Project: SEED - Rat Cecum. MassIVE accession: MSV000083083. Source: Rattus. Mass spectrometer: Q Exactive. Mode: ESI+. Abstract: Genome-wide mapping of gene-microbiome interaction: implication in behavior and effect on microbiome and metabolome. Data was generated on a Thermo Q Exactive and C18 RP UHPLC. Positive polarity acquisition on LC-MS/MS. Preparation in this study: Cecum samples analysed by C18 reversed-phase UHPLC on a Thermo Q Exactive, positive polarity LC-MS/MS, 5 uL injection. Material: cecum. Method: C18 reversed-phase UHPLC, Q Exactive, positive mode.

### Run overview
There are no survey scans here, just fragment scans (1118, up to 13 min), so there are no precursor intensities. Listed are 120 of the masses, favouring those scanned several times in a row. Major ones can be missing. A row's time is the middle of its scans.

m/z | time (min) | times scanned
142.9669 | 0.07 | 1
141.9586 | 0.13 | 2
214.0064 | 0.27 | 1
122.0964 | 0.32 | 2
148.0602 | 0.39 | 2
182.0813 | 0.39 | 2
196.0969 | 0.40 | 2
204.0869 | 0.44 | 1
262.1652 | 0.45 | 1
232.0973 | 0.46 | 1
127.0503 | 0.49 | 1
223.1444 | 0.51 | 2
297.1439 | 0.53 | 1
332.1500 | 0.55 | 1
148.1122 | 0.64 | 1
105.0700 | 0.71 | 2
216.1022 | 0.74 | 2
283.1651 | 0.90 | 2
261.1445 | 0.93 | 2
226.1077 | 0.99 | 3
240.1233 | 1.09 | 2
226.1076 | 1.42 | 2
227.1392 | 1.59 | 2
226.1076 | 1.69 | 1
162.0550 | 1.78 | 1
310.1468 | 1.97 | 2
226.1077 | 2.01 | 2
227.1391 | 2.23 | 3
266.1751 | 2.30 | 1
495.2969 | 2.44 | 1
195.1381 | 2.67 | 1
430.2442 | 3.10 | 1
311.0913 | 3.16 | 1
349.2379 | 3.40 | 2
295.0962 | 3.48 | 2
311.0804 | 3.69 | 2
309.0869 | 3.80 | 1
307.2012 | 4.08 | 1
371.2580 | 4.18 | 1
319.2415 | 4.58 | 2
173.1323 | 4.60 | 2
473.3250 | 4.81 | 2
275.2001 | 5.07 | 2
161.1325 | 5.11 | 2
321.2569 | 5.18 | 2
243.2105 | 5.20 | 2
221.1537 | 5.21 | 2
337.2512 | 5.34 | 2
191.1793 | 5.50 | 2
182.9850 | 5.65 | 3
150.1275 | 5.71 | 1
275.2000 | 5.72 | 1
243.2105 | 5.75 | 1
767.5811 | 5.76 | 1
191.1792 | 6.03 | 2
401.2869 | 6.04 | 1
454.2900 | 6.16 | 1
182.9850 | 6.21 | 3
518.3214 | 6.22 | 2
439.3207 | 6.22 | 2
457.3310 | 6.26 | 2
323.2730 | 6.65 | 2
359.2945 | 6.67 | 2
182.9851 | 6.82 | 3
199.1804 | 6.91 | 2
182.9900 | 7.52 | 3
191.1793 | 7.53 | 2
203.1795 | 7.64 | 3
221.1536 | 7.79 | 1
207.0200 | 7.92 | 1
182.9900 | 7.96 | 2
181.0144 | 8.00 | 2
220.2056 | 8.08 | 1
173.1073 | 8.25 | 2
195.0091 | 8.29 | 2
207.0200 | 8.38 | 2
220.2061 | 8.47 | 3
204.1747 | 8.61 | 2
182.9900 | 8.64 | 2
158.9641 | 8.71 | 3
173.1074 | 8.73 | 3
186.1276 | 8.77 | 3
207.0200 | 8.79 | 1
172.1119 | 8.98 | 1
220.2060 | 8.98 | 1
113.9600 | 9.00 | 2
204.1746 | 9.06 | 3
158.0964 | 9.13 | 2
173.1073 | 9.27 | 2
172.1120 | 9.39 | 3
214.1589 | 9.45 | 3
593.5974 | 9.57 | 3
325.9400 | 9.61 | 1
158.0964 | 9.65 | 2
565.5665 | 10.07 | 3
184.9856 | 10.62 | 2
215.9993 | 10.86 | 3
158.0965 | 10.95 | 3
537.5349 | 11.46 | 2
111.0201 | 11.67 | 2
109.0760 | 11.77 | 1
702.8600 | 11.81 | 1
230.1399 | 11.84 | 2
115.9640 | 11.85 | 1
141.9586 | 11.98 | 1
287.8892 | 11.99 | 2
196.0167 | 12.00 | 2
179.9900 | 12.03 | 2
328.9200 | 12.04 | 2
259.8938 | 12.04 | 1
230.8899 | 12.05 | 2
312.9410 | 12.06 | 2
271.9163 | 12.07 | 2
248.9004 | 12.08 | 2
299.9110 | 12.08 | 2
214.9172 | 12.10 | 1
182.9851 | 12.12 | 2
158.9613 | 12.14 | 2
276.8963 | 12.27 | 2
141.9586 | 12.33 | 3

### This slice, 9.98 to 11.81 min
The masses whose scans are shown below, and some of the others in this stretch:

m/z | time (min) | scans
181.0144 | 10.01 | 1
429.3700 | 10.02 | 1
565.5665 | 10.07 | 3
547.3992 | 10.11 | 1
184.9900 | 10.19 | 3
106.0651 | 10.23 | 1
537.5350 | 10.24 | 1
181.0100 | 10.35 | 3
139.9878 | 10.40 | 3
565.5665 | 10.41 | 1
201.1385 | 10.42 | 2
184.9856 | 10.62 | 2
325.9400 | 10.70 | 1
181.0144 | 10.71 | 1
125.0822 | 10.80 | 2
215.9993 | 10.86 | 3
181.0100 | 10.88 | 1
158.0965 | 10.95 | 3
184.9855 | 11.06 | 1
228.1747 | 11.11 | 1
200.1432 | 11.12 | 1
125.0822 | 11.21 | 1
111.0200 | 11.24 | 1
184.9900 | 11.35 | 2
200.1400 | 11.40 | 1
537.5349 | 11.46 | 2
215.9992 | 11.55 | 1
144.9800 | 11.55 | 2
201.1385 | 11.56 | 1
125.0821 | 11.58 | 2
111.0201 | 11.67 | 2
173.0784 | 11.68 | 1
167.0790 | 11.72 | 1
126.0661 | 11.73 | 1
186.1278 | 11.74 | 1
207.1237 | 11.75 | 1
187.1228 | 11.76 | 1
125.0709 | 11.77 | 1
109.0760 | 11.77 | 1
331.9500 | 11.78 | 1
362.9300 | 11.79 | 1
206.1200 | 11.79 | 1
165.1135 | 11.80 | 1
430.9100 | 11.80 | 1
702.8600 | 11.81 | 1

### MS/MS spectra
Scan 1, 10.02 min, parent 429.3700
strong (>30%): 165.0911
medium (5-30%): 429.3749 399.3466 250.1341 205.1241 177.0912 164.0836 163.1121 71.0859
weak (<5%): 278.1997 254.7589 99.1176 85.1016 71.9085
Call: Tentative formulas, best first: C27H50NaO2+, score 0.09. Small ions: 165.0911 C10H13O2+, 163.1121 C11H15O+, 71.0859 C5H11+.

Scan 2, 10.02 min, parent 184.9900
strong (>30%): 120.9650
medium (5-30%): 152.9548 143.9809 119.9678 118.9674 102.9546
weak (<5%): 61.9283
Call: Likely inorganic or metal-containing ion.

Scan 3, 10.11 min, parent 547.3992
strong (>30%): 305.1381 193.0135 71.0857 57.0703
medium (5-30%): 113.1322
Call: Likely formula C33H54O6 ([M+H]+, ion C33H55O6+). Likely class: Benzene and substituted derivatives.
Peak formulas, by exact mass: 57.0703: C4H9+ | 71.0857: C5H11+ | 113.1322: C8H17+ | 193.0135: C9H5O5+ | 305.1381: C17H21O5+

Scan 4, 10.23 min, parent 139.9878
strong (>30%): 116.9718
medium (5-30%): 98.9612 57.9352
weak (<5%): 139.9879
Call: Likely inorganic or metal-containing ion.

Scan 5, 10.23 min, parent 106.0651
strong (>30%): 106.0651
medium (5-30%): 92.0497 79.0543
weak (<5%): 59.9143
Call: Likely formula C7H7N ([M+H]+, ion C7H8N+).
Chance of each structure for C7H7N [M+H]+: 7% 5-isocyano-1-methylcyclopenta-1,3-diene, [C-]#[N+]C1C=CC=C1C | 3% 3-methylidene-1-azacyclohepta-4,5,7-triene, C=C1C=C=CC=NC1 | 90% not listed
Peak formulas, by exact mass: 79.0543: C6H7+ | 92.0497: C6H6N+ | 106.0651: C7H8N+ precursor

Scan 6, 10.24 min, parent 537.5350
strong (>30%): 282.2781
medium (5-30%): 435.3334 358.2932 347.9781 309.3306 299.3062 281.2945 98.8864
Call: Ion formula C34H69N2O2+; adduct and structure open.

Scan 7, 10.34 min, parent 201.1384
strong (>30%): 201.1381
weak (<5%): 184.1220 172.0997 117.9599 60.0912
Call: Ion formula probably C13H17N2+. This scan alone may not settle the call.

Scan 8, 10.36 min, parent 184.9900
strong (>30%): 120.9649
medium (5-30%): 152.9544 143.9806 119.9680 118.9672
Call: Likely inorganic or metal-containing ion.

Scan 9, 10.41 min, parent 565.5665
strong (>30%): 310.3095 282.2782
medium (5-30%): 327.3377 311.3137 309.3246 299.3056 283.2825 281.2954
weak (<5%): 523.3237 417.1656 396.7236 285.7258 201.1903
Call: Ion formula C36H73N2O2+; adduct and structure open. Likely class: Fatty Acyls.
Peak formulas, by exact mass: 281.2954: C18H37N2+ | 299.3056: C18H39N2O+ | 310.3095: C20H40NO+ | 327.3377: C20H43N2O+

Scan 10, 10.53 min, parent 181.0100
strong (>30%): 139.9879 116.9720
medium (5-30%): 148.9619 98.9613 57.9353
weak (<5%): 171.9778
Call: Likely inorganic or metal-containing ion.

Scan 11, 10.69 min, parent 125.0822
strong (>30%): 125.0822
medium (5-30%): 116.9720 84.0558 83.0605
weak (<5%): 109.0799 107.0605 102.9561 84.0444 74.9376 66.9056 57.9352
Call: Ion formula probably C5H9N4+.

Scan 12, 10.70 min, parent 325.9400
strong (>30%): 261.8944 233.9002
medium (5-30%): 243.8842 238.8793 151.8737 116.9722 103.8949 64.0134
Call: Likely inorganic or metal-containing ion.

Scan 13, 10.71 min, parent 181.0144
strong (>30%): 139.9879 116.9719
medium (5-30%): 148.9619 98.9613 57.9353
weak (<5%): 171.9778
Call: Likely inorganic or metal-containing ion.

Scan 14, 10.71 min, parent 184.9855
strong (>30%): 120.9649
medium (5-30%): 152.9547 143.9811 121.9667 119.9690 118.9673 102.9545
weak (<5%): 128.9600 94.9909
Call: Likely inorganic or metal-containing ion.

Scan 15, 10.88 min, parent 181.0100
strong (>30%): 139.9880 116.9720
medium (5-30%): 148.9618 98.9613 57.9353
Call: Likely inorganic or metal-containing ion.

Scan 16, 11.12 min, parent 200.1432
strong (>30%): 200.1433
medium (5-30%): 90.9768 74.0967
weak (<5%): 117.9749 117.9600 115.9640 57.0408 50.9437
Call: Ion formula C14H18N+; adduct and structure open. This scan alone may not settle the call.

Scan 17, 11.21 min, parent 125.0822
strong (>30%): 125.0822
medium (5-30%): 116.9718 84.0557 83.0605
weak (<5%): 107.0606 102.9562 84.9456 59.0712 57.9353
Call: Ion formula C5H9N4+; adduct and structure open.

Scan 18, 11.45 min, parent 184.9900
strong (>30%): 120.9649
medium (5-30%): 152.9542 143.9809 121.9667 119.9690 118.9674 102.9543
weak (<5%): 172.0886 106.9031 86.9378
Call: Likely inorganic or metal-containing ion.

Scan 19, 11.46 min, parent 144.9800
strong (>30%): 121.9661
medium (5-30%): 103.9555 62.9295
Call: Likely inorganic or metal-containing ion. This scan alone may not settle the call.

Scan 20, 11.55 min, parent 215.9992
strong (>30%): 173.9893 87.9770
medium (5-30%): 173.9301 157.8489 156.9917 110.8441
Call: Likely inorganic or metal-containing ion.

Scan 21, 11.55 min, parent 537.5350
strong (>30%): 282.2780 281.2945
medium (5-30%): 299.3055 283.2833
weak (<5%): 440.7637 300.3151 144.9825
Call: Ion formula C34H69N2O2+; adduct and structure open. This scan alone may not settle the call.

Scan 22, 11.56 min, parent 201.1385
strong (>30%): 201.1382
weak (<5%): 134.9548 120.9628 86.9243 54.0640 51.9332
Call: Ion formula probably C13H17N2+. This scan alone may not settle the call.

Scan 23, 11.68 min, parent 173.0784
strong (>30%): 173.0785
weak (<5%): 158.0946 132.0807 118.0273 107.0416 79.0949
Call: Likely inorganic or metal-containing ion. This scan alone may not settle the call.

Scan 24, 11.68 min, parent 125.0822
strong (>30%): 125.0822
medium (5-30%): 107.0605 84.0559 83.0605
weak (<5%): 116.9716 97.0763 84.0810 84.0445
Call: Small ions: 97.0763 C5H9N2+, 84.0810 C5H10N+, 84.0559 C3H6N3+, 84.0445 C4H6NO+, 83.0605 C4H7N2+.

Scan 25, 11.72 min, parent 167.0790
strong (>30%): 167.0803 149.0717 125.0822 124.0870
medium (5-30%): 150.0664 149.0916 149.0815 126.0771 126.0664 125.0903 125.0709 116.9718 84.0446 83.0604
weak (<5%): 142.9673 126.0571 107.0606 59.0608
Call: Small ions: 126.0664 C5H8N3O+, 125.0822 C5H9N4+, 125.0709 C6H9N2O+, 84.0446 C4H6NO+, 83.0604 C4H7N2+.

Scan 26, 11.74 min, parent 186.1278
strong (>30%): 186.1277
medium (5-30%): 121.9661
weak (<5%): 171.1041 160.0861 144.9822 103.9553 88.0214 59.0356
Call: Likely inorganic or metal-containing ion.

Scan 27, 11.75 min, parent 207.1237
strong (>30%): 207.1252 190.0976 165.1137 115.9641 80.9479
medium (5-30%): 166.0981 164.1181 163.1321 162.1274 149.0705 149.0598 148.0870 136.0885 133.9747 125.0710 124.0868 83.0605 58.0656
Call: Ion formula C10H15N4O+; adduct and structure open.
Peak formulas, by exact mass: 58.0656: C3H8N+ | 83.0605: C4H7N2+ | 124.0868: C6H10N3+ | 125.0710: C6H9N2O+ | 148.0870: C8H10N3+ | 149.0705: C8H9N2O+ | 164.1181: C9H14N3+ | 165.1137: C8H13N4+ | 166.0981: C8H12N3O+ | 190.0976: C10H12N3O+ | 207.1252: C10H15N4O+ precursor

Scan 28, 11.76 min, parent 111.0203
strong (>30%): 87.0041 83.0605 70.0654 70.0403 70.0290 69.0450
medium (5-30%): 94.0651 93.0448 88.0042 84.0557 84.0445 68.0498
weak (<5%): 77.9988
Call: No confident match or formula.

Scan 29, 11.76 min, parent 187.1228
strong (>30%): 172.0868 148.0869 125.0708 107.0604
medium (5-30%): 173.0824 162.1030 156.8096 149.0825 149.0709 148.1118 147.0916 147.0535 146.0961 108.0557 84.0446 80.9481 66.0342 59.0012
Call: Ion formula probably C12H15N2+. This ion alone may not settle the call. Some main peaks are unassigned, so the spectrum may be mixed.

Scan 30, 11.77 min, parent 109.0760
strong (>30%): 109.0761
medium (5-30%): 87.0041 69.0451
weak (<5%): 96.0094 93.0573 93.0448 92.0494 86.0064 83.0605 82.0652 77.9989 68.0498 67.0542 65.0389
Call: Ion formula C6H9N2+; adduct and structure open. Likely class: Diazines.
Peak formulas, by exact mass: 65.0389: C5H5+ | 67.0542: C5H7+ | 68.0498: C4H6N+ | 69.0451: C3H5N2+ | 82.0652: C5H8N+ | 83.0605: C4H7N2+ | 92.0494: C6H6N+ | 93.0448: C5H5N2+ | 93.0573: C6H7N+• | 109.0761: C6H9N2+ precursor

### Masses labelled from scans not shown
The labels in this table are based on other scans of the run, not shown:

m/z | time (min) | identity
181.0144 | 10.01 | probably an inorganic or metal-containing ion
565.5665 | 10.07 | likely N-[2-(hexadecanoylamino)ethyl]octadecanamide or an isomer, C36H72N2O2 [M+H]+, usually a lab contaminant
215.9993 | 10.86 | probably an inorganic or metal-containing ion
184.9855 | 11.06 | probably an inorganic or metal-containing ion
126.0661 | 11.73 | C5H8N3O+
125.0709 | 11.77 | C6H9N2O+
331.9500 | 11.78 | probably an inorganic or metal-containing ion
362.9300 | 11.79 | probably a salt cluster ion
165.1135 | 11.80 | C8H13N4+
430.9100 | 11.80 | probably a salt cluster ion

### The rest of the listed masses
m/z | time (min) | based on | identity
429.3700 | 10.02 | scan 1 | unknown
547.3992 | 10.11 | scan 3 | probably C33H54O6 [M+H]+
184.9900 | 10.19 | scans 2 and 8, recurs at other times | probably an inorganic or metal-containing ion (perhaps background, or a peak's tail)
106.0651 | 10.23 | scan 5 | probably C7H7N [M+H]+
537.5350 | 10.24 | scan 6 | probably C34H69N2O2+
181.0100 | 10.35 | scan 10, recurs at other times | probably an inorganic or metal-containing ion (perhaps background, or a peak's tail)
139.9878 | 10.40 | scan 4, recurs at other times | probably an inorganic or metal-containing ion (perhaps background, or a peak's tail)
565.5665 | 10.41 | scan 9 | C36H73N2O2+
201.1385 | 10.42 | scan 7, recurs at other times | tentatively C13H17N2+ (perhaps background, or a peak's tail)
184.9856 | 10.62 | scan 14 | probably an inorganic or metal-containing ion
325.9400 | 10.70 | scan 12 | probably an inorganic or metal-containing ion
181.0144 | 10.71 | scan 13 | probably an inorganic or metal-containing ion
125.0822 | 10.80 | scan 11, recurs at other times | tentatively C5H9N4+ (perhaps background, or a peak's tail)
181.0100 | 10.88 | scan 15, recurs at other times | probably an inorganic or metal-containing ion (perhaps background, or a peak's tail)
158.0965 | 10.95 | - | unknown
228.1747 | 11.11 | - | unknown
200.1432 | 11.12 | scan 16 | probably C14H18N+
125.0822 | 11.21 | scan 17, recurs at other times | probably C5H9N4+ (perhaps background, or a peak's tail)
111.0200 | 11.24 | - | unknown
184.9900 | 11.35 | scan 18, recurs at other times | probably an inorganic or metal-containing ion (perhaps background, or a peak's tail)
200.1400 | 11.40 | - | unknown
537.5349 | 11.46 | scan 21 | probably C34H69N2O2+
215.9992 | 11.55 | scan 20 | probably an inorganic or metal-containing ion
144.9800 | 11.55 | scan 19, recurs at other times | probably an inorganic or metal-containing ion (perhaps background, or a peak's tail)
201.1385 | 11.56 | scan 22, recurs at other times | tentatively C13H17N2+ (perhaps background, or a peak's tail)
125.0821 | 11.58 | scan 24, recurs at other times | unknown (perhaps background, or a peak's tail)
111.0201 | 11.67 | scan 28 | unknown
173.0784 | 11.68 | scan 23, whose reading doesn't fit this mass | unknown
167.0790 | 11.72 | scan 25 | unknown
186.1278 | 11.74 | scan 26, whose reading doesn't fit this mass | unknown
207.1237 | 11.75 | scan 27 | C10H15N4O+
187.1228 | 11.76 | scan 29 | tentatively C12H15N2+ (the spectrum may be mixed)
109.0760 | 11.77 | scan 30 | C6H9N2+
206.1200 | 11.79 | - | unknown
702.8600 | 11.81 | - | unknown